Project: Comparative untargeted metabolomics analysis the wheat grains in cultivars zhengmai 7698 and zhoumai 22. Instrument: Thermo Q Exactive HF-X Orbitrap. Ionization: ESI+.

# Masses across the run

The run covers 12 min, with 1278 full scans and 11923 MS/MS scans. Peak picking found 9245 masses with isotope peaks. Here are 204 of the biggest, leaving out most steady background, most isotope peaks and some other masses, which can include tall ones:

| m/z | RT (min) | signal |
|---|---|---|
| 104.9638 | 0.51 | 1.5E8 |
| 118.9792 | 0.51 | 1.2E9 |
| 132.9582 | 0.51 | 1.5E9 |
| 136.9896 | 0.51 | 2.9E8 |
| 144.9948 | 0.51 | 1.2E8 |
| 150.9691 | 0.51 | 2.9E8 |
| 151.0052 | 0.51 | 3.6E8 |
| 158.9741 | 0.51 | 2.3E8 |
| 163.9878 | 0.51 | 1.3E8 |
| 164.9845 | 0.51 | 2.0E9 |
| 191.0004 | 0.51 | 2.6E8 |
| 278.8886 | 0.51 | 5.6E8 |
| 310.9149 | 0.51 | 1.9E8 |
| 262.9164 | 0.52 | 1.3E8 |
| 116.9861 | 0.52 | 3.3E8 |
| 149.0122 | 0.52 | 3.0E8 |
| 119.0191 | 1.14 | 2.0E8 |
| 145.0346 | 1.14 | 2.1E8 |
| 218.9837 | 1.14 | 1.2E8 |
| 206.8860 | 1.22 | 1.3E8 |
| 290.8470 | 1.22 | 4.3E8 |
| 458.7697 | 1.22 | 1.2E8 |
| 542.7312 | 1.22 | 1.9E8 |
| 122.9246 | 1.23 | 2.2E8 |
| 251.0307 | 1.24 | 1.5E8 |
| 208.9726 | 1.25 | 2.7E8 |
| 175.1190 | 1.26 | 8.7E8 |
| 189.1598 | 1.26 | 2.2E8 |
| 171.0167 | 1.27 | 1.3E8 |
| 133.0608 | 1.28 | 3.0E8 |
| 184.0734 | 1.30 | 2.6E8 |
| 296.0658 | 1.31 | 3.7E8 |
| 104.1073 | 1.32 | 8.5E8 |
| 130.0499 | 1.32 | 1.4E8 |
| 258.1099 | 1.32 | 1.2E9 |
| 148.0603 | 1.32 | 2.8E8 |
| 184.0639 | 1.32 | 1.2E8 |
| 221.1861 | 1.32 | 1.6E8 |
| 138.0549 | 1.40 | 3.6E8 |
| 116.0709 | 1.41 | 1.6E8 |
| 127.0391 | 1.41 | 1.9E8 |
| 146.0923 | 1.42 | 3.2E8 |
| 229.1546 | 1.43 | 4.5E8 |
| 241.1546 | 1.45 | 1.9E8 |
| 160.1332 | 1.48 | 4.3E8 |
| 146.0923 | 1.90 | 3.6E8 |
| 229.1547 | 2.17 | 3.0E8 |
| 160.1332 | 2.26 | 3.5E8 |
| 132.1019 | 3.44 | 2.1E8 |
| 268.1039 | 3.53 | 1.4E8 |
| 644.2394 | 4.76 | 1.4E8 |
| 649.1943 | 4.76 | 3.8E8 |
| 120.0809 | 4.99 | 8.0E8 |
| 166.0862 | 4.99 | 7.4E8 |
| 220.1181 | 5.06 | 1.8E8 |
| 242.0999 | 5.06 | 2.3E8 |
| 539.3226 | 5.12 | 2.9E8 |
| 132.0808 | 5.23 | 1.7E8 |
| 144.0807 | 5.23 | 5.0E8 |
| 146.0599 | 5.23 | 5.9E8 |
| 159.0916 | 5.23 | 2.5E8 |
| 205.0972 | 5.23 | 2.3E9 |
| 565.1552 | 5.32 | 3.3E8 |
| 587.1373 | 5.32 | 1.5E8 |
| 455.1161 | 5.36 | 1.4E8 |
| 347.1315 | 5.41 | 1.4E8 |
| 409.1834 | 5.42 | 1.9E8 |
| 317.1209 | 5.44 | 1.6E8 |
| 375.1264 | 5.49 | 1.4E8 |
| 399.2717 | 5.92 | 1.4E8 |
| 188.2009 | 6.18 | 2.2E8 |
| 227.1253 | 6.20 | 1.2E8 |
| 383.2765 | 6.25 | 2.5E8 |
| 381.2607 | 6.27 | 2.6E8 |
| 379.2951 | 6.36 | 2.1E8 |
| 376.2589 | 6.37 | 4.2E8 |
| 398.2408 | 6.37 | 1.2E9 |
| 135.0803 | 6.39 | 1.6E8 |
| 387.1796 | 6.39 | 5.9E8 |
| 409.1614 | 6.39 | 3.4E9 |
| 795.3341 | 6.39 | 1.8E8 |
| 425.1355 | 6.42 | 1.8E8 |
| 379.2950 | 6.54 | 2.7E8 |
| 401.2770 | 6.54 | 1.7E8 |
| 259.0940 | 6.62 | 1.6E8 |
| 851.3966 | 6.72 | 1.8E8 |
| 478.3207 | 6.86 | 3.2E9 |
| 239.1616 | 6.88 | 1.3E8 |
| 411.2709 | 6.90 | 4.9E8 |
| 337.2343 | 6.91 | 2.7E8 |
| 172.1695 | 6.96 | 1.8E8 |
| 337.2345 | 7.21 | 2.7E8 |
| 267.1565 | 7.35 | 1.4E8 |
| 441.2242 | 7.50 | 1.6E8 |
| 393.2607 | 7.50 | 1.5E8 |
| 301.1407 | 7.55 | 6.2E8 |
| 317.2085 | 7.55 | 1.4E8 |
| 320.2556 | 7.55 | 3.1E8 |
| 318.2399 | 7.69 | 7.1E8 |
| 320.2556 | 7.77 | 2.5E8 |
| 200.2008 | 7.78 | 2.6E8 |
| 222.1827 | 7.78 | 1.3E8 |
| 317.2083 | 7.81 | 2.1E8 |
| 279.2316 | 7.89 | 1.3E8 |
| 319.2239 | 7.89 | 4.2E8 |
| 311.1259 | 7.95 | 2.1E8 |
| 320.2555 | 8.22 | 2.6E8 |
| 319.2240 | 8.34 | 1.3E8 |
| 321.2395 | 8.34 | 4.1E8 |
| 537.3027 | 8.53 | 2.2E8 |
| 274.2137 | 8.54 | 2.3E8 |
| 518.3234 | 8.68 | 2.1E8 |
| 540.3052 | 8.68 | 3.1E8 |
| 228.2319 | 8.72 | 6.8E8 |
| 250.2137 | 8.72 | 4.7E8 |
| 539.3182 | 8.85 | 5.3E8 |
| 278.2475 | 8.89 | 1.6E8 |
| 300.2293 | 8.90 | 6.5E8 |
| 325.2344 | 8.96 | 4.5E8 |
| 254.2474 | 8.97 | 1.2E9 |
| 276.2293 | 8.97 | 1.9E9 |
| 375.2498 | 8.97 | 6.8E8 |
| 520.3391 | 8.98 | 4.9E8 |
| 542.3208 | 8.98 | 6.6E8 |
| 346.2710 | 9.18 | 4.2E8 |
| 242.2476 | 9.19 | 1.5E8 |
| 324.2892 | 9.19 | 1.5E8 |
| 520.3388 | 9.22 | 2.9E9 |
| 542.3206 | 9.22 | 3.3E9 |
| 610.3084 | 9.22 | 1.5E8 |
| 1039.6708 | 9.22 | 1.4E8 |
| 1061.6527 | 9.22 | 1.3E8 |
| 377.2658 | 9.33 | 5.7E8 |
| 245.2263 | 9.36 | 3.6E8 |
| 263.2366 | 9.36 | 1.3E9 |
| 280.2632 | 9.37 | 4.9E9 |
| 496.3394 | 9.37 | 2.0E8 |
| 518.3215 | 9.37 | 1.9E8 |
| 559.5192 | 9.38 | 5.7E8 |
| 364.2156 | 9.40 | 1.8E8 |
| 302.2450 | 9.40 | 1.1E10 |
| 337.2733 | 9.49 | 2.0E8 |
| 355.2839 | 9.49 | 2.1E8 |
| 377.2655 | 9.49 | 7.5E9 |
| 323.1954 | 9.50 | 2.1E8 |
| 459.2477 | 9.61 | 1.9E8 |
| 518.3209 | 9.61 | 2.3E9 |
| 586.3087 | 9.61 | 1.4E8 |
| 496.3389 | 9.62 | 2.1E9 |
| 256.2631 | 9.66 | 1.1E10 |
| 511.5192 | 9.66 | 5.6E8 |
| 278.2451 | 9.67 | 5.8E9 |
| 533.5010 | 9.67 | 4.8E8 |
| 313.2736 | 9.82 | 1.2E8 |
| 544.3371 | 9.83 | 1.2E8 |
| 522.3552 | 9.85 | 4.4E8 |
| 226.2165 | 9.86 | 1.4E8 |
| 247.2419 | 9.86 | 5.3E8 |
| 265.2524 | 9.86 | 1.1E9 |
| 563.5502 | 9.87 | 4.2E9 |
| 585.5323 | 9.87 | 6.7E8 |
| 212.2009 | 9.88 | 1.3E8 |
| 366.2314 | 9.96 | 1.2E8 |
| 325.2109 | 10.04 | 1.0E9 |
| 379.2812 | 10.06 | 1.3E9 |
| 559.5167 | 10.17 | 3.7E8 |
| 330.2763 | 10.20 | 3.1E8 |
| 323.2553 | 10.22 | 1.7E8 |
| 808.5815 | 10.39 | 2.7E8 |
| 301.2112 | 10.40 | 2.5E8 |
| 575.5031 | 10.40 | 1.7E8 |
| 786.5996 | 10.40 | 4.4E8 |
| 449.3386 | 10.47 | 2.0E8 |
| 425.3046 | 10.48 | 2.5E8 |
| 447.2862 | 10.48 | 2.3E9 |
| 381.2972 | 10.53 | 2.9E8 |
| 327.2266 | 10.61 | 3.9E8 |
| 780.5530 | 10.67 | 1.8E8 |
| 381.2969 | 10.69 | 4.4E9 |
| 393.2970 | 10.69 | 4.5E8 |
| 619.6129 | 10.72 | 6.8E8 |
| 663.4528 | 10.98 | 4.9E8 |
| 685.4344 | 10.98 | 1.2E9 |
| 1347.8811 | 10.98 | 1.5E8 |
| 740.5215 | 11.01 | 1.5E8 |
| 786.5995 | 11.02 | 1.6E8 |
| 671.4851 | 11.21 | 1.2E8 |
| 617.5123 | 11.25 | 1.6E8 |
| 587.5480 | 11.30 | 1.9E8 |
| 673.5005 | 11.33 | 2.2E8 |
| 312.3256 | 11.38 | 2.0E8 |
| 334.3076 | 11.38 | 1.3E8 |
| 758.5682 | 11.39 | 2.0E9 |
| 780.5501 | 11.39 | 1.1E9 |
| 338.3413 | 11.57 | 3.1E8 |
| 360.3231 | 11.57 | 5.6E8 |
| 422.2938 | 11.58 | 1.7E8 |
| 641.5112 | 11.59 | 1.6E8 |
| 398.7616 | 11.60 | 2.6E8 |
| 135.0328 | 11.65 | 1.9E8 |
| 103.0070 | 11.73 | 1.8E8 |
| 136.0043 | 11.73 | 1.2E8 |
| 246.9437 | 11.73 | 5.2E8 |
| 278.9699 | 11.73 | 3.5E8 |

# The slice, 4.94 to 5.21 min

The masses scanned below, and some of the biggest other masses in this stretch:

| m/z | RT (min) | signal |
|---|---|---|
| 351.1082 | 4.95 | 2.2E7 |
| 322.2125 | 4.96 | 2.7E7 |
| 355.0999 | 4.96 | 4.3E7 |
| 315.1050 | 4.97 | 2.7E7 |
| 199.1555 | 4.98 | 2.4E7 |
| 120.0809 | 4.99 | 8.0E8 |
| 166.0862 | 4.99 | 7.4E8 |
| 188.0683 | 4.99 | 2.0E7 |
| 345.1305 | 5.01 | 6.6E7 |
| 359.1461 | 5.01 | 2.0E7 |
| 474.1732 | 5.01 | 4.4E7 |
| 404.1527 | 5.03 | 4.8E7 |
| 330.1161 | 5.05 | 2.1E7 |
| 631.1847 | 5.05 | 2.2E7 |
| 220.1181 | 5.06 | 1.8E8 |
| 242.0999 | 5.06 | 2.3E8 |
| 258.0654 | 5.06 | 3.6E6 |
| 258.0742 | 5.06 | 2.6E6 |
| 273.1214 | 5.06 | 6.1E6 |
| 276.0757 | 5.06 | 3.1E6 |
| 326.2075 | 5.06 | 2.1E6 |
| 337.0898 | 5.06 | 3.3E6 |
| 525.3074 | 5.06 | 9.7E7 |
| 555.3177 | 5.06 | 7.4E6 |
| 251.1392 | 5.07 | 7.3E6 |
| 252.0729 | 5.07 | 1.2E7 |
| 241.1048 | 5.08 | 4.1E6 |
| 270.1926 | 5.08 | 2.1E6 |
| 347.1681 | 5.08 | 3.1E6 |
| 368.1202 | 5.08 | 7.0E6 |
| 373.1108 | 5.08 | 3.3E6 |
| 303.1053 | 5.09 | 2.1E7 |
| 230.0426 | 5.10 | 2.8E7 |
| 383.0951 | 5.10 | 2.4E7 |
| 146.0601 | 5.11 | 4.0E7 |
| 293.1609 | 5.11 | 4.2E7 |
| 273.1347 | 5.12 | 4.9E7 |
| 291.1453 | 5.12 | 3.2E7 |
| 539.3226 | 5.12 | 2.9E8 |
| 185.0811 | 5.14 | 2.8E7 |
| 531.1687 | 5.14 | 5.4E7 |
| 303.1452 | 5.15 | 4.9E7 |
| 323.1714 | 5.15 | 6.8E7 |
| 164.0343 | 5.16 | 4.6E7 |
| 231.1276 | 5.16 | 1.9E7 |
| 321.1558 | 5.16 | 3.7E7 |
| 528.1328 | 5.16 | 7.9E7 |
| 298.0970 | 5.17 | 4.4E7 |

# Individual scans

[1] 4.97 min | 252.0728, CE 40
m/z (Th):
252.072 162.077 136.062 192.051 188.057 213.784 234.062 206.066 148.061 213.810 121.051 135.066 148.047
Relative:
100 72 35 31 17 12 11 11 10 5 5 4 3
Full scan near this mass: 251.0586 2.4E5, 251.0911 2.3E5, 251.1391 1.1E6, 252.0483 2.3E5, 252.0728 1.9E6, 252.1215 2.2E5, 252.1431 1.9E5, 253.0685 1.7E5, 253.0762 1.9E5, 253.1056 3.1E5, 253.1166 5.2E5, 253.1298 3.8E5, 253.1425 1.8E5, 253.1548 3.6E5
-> The ion is C9H10N5O4+. Class: Carboxylic acids and derivatives.
Peak assignments: m/z 252.072 C9H10N5O4+ precursor | m/z 234.062 C9H8N5O3+ loss of H2O | m/z 192.051 C7H6N5O2+ loss of C2H4O2 | m/z 188.057 C8H6N5O+ loss of CH2O2 + H2O | m/z 162.077 C7H8N5+ loss of C2H2O4 | m/z 135.066 C6H7N4+ | m/z 121.051 C5H5N4+

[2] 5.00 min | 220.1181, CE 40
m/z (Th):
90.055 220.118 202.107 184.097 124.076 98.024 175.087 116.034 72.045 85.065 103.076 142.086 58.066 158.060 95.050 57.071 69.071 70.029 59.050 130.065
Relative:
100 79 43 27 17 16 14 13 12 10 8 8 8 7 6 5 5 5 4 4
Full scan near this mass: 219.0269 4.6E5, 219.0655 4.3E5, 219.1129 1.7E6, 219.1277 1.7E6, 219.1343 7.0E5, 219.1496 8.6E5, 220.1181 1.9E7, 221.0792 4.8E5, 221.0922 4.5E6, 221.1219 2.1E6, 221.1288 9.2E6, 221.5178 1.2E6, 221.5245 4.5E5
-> [M+H]+, C9H17NO5, CC(C)(CO)C(O)C(=O)NCCC(=O)O, pantothenic acid [level 2]. Compound class: Organic oxygen compounds / Organooxygen compounds.
Peak assignments: m/z 220.118 C9H18NO5+ precursor | m/z 202.107 C9H16NO4+ loss of H2O | m/z 184.097 C9H14NO3+ loss of 2 H2O | m/z 142.086 C7H12NO2+ loss of C2H6O3 | m/z 124.076 C7H10NO+ | m/z 116.034 C4H6NO3+ (piece *C(=O)NCCC(=O)O) | m/z 103.076 C5H11O2+ (piece *C(O)C(C)(C)CO) | m/z 98.024 C4H4NO2+ | m/z 95.050 C6H7O+ | m/z 90.055 C3H8NO2+ | m/z 85.065 C5H9O+ | m/z 72.045 C3H6NO+ | m/z 70.029 C3H4NO+ | m/z 69.071 C5H9+ | m/z 59.050 C3H7O+ | m/z 57.071 C4H9+

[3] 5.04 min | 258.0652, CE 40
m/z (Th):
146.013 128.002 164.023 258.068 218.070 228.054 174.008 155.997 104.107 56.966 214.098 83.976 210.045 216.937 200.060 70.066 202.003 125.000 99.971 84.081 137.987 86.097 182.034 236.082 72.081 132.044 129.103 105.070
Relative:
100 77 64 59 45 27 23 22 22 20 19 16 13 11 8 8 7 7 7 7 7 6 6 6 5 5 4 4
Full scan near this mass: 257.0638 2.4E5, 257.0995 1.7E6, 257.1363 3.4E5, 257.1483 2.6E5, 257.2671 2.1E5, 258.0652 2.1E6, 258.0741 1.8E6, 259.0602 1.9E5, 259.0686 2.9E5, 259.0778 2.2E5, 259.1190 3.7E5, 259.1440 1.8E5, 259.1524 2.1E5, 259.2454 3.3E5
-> Likely calcium adduct ion: CaC9H16NO5+.

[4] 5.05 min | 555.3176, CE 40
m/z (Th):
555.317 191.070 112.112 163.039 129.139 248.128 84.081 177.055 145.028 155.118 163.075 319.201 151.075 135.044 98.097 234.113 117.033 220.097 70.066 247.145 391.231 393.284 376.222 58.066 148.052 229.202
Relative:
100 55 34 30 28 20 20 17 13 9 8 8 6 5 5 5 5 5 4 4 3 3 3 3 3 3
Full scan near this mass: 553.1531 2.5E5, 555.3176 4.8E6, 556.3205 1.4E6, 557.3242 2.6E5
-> C30H43N4O6+; most likely C30H42N4O6 as [M+H]+. No structure assigned.
Peak assignments: m/z 555.317 C30H43N4O6+ precursor | m/z 319.201 C18H27N2O3+ | m/z 248.128 C14H18NO3+ | m/z 247.145 C14H19N2O2+ | m/z 234.113 C13H16NO3+ | m/z 229.202 C11H25N4O+ | m/z 220.097 C12H14NO3+ | m/z 191.070 C11H11O3+ | m/z 177.055 C10H9O3+ | m/z 163.075 C10H11O2+ | m/z 163.039 C9H7O3+ | m/z 155.118 C8H15N2O+ | m/z 151.075 C9H11O2+ | m/z 148.052 C7H6N3O+ | m/z 145.028 C9H5O2+ | m/z 135.044 C8H7O2+ | m/z 129.139 C7H17N2+ | m/z 117.033 C8H5O+ | m/z 112.112 C7H14N+ | m/z 98.097 C6H12N+ | m/z 84.081 C5H10N+ | m/z 70.066 C4H8N+ | m/z 58.066 C3H8N+

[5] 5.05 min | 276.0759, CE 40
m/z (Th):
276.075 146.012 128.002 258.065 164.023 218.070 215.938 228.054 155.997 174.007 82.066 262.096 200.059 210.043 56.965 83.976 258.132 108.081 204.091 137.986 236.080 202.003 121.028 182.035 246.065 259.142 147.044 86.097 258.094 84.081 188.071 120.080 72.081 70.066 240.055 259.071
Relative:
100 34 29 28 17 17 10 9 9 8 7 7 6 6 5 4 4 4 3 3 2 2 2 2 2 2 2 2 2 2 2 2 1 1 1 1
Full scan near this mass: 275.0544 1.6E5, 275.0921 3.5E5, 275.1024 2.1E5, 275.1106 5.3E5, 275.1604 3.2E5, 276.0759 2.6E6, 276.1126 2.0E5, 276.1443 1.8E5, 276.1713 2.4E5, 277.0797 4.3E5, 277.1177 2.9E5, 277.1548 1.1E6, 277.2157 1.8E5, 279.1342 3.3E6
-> Likely calcium adduct ion: CaC9H18NO6+.

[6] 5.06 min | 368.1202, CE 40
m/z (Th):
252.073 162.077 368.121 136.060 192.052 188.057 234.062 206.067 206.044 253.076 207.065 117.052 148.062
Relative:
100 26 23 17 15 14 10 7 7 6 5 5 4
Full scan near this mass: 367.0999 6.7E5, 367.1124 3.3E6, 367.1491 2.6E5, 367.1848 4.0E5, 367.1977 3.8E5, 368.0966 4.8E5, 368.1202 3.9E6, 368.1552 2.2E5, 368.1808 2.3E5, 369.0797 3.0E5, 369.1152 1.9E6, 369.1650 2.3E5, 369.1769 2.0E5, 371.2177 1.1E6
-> C14H18N5O7+; most likely C14H17N5O7 as [M+H]+. No structure assigned. Class: Purine nucleosides.
Peak assignments: m/z 368.121 C14H18N5O7+ precursor | m/z 252.073 C9H10N5O4+ | m/z 207.065 C11H11O4+ | m/z 206.067 C7H12NO6+ | m/z 192.052 C7H6N5O2+ | m/z 188.057 C8H6N5O+
Structure candidates for C14H17N5O7 [M+H]+, most likely first: 0.21 O=C(O)CC(Nc1ncnc2c1ncn2C1CC(O)C(CO)O1)C(=O)O (in silico) | 0.79 other

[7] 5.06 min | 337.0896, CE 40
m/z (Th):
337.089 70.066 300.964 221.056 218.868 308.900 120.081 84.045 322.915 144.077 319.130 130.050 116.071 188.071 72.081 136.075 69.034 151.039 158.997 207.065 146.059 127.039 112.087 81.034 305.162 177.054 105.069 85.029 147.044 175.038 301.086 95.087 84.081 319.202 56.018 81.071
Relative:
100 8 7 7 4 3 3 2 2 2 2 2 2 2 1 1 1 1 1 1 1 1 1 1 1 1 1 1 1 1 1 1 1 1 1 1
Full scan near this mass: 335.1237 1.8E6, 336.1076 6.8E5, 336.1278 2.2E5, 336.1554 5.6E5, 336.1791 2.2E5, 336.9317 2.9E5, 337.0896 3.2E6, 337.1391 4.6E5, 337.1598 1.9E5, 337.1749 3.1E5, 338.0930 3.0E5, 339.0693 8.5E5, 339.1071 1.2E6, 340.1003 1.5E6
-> Neutral losses: C6H10O5 to 175.038. Small ions: 144.077 C5H10N3O2+, 130.050 C5H8NO3+, 120.081 C8H10N+, 116.071 C5H10NO2+, 85.029 C4H5O2+, 84.081 C5H10N+, 84.045 C4H6NO+, 81.071 C6H9+, 81.034 C5H5O+, 72.081 C4H10N+, 70.066 C4H8N+, 69.034 C4H5O+. Often a marker: 120.081 (phenylalanine immonium), 84.045 (glutamate or glutamine fragment), 70.066 (proline immonium); isomers are possible.

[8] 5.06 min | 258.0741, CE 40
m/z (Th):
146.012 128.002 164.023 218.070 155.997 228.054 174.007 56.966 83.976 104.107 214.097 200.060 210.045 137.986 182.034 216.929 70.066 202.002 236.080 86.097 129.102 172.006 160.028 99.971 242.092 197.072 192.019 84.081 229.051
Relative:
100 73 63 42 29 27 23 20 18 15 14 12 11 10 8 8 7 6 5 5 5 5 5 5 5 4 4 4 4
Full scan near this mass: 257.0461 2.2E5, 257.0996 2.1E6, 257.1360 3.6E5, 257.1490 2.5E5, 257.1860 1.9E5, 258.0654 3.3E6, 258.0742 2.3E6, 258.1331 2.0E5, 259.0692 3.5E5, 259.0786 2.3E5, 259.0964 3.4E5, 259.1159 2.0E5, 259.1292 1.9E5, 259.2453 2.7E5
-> Comes out with scan 2, and the two masses fit one molecule, C9H17NO5, as [M+H]+ there and [M+K]+ here. From this scan alone: Small ions: 104.107 C5H14NO+, 86.097 C5H12N+, 70.066 C4H8N+. Formula candidates: C7H17NO7P+ 0.26. The spectrum may be mixed.

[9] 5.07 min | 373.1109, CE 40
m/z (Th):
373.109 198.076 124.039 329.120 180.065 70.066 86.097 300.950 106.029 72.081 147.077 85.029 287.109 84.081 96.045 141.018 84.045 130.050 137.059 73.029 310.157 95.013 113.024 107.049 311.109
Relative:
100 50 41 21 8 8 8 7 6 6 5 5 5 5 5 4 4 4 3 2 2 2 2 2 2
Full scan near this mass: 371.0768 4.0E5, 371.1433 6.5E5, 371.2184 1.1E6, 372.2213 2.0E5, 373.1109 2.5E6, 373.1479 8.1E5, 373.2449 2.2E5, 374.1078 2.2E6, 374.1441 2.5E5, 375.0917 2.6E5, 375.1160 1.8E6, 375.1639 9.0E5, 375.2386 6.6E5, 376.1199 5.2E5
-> Small ions: 147.077 C5H11N2O3+, 130.050 C5H8NO3+, 124.039 C6H6NO2+, 96.045 C5H6NO+, 86.097 C5H12N+, 85.029 C4H5O2+, 84.081 C5H10N+, 84.045 C4H6NO+, 73.029 C3H5O2+, 72.081 C4H10N+, 70.066 C4H8N+. Often a marker: 86.097 (leucine or isoleucine immonium), 70.066 (proline immonium); isomers are possible.

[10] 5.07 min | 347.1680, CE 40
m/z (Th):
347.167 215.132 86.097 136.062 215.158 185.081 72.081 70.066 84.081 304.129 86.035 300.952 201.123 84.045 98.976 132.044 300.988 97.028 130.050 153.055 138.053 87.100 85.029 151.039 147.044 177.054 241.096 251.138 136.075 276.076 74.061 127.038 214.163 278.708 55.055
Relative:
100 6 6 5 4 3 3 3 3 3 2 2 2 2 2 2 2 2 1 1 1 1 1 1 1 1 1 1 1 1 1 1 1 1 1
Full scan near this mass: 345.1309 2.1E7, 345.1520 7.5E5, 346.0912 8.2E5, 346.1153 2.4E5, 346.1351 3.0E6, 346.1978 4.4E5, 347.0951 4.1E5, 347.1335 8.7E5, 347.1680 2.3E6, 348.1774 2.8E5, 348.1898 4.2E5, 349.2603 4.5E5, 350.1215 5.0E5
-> Small ions: 130.050 C5H8NO3+, 86.097 C5H12N+, 85.029 C4H5O2+, 84.081 C5H10N+, 84.045 C4H6NO+, 74.061 C3H8NO+, 72.081 C4H10N+, 70.066 C4H8N+. Often a marker: 86.097 (leucine or isoleucine immonium), 84.081 (lysine or pipecolate immonium), 84.045 (glutamate or glutamine fragment); isomers are possible.

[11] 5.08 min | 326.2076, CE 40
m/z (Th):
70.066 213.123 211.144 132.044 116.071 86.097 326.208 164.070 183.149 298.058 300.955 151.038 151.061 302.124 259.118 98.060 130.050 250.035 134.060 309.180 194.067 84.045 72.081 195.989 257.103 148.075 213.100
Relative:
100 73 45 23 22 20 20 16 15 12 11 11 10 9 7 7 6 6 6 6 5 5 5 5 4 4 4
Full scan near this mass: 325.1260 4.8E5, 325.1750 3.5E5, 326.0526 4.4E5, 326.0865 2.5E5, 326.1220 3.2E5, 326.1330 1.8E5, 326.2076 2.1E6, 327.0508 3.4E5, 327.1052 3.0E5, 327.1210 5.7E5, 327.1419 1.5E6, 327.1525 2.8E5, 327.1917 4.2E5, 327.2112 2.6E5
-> C16H28N3O4+; most likely C16H27N3O4 as [M+H]+. No structure assigned. Class: Polypeptides.
Peak assignments: m/z 326.208 C16H28N3O4+ precursor | m/z 309.180 C16H25N2O4+ loss of NH3 | m/z 213.123 C10H17N2O3+ | m/z 211.144 C11H19N2O2+ | m/z 183.149 C10H19N2O+ | m/z 164.070 C9H10NO2+ | m/z 151.038 C6H5N3O2+• | m/z 134.060 C8H8NO+ | m/z 132.044 C8H6NO+ | m/z 130.050 C5H8NO3+ | m/z 116.071 C5H10NO2+ | m/z 98.060 C5H8NO+ | m/z 86.097 C5H12N+ | m/z 84.045 C4H6NO+ | m/z 72.081 C4H10N+ | m/z 70.066 C4H8N+
Structure candidates for C16H27N3O4 [M+H]+, most likely first: 0.22 Leu-Pro-Pro, CC(C)CC(N)C(=O)N1CCCC1C(=O)N1CCCC1C(=O)O | 0.15 Ile-Pro-Pro, CCC(C)C(N)C(=O)N1CCCC1C(=O)N1CCCC1C(=O)O | 0.63 other

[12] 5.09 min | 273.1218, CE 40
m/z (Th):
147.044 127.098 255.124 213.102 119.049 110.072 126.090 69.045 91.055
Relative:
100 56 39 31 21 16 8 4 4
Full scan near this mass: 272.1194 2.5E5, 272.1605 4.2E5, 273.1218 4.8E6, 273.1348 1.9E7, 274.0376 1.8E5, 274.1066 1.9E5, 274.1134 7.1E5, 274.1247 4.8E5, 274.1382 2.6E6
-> Best ion formula, uncertain: C13H18N2NaO3+. This scan alone may not settle the call. The spectrum may be mixed.
Peak assignments: m/z 213.102 C13H13N2O+ | m/z 147.044 C9H7O2+ | m/z 126.090 C5H13NNaO+ | m/z 119.049 C8H7O+ | m/z 91.055 C7H7+ | m/z 69.045 C3H5N2+

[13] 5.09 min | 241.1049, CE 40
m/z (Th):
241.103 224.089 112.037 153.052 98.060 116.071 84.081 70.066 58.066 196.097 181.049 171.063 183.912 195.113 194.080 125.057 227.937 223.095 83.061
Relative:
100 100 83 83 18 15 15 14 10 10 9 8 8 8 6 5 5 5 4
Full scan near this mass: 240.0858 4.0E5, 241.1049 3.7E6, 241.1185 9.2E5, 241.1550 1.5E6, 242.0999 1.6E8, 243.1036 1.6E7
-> Small ions: 116.071 C5H10NO2+, 98.060 C5H8NO+, 84.081 C5H10N+, 70.066 C4H8N+, 58.066 C3H8N+.

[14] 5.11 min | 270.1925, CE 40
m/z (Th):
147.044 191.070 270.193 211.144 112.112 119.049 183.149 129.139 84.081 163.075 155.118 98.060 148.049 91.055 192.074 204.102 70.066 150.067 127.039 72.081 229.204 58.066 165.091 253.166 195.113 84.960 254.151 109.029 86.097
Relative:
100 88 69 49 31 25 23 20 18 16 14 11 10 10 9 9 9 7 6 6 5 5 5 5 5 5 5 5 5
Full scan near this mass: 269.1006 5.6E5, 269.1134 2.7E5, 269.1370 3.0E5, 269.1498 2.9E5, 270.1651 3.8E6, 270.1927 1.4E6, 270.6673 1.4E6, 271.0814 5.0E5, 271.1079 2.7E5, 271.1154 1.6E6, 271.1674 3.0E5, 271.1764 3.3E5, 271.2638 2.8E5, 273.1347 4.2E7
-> Small ions: 129.139 C7H17N2+, 112.112 C7H14N+, 91.055 C7H7+, 70.066 C4H8N+, 58.066 C3H8N+. The spectrum may be mixed.

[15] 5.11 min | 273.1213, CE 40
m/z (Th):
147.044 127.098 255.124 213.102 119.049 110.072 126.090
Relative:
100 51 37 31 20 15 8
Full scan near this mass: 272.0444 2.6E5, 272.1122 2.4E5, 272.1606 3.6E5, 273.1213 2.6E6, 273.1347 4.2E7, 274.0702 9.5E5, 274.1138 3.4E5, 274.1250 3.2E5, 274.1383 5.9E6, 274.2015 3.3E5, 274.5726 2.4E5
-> Best ion formula, uncertain: C13H18N2NaO3+. This scan alone may not settle the call. The spectrum may be mixed.
Peak assignments: m/z 213.102 C13H13N2O+ | m/z 147.044 C9H7O2+ | m/z 126.090 C5H13NNaO+ | m/z 119.049 C8H7O+

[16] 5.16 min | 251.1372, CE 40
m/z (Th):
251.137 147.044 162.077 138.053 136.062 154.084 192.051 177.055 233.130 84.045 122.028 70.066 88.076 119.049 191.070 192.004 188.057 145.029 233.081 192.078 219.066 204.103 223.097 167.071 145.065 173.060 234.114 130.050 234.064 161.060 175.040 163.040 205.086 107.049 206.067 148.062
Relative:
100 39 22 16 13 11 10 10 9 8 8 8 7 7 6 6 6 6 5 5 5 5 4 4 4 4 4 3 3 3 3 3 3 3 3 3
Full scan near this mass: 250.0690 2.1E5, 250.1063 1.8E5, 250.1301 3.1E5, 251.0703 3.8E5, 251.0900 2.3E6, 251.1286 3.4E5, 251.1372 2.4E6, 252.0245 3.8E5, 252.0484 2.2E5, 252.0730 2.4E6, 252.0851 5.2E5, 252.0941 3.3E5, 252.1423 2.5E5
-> Small ions: 148.062 C6H6N5+, 130.050 C5H8NO3+, 88.076 C4H10NO+, 84.045 C4H6NO+, 70.066 C4H8N+. Often a marker: 84.045 (glutamate or glutamine fragment), 70.066 (proline immonium); isomers are possible. The spectrum may be mixed.

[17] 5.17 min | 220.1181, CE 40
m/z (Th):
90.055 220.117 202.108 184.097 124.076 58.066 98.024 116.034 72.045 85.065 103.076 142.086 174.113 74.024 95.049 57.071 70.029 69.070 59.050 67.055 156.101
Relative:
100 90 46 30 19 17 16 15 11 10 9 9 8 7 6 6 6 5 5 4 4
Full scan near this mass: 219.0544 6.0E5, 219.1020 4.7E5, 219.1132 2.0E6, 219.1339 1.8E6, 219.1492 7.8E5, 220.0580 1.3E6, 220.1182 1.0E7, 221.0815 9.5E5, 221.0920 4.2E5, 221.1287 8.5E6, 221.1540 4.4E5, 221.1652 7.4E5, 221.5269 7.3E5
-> [M+H]+, C9H17NO5, CC(C)(CO)C(O)C(=O)NCCC(=O)O, pantothenic acid [level 2]. Belongs to Organooxygen compounds.
Peak assignments: m/z 220.117 C9H18NO5+ precursor | m/z 202.108 C9H16NO4+ loss of H2O | m/z 184.097 C9H14NO3+ loss of 2 H2O | m/z 174.113 C8H16NO3+ loss of CH2O2 | m/z 156.101 C8H14NO2+ loss of CH2O2 + H2O | m/z 142.086 C7H12NO2+ loss of C2H6O3 | m/z 124.076 C7H10NO+ | m/z 116.034 C4H6NO3+ (piece *C(=O)NCCC(=O)O) | m/z 103.076 C5H11O2+ (piece *C(O)C(C)(C)CO) | m/z 98.024 C4H4NO2+ | m/z 95.049 C6H7O+ | m/z 90.055 C3H8NO2+ | m/z 85.065 C5H9O+ | m/z 72.045 C3H6NO+ | m/z 70.029 C3H4NO+ | m/z 69.070 C5H9+ | m/z 67.055 C5H7+ | m/z 59.050 C3H7O+ | m/z 57.071 C4H9+

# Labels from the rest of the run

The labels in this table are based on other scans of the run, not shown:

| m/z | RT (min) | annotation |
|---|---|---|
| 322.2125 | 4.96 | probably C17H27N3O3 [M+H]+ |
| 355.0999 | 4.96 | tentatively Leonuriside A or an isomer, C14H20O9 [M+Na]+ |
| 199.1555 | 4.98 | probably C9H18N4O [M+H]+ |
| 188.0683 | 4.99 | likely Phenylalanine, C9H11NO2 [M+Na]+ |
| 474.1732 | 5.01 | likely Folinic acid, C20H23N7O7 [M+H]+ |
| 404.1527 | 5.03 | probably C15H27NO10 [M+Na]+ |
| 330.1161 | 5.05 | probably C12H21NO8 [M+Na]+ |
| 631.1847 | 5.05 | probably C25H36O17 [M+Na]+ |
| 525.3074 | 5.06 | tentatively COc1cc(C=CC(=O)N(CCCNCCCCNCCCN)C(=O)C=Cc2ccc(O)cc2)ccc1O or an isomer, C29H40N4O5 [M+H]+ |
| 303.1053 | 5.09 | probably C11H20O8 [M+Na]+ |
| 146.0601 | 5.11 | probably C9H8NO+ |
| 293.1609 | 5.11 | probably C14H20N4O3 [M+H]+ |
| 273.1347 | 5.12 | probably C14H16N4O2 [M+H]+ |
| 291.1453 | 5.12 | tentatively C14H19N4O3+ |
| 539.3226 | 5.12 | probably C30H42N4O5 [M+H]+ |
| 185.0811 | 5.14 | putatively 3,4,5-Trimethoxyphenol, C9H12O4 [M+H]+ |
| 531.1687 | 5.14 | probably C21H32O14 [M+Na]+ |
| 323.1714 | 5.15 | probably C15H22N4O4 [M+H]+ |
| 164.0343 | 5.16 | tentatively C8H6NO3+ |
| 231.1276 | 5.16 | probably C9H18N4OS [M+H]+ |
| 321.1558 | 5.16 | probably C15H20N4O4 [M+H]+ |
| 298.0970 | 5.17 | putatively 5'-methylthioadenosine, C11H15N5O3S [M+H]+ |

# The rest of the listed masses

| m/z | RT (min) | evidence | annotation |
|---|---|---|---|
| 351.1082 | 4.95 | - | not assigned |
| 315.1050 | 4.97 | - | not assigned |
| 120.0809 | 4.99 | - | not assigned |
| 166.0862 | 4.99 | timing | probably [M+H]+ of the molecule that gives 188.0683 (likely Phenylalanine) |
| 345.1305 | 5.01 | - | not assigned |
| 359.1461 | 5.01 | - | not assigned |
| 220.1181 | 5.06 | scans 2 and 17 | putatively pantothenic acid, C9H17NO5 [M+H]+ |
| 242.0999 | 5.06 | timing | probably [M+Na]+ of the molecule that gives 220.1181 (putatively pantothenic acid) |
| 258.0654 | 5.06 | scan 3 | probably a calcium adduct ion |
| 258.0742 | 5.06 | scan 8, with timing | probably [M+K]+ of the molecule that gives 220.1181 (putatively pantothenic acid) |
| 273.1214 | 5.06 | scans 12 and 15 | tentatively C13H18N2NaO3+ (the spectrum may be mixed) |
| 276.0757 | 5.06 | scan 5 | probably a calcium adduct ion |
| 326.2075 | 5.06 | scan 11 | probably C16H27N3O4 [M+H]+ |
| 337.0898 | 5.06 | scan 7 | not assigned |
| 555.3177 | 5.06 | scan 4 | probably C30H42N4O6 [M+H]+ |
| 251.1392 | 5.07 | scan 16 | not assigned |
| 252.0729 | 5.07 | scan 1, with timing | C9H10N5O4+, probably an in-source fragment of the molecule that gives 368.1202 (C14H17N5O7) |
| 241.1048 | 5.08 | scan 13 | not assigned |
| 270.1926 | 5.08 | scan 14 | not assigned |
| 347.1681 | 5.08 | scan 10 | not assigned |
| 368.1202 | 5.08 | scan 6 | probably C14H17N5O7 [M+H]+ |
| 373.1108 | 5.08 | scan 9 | not assigned |
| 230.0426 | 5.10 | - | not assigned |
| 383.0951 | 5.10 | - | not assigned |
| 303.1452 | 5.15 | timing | probably [M+H-H2O]+ of the molecule that gives 321.1558 (C15H20N4O4) |
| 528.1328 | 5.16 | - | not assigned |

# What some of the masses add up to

- At 4.99 min, 2 masses probably come from one molecule, likely Phenylalanine (C9H11NO2): 188.0683 [M+Na]+ and 166.0862 [M+H]+.
- At 5.06 min, 3 masses probably come from one molecule, putatively pantothenic acid (C9H17NO5): 220.1181 [M+H]+, 242.0999 [M+Na]+ and 258.0742 [M+K]+.
- At 5.08 min, 2 masses probably come from one molecule, C14H17N5O7: 368.1202 [M+H]+ and 252.0729 fragment.
- At 5.16 min, 2 masses probably come from one molecule, C15H20N4O4: 321.1558 [M+H]+ and 303.1452 [M+H-H2O]+.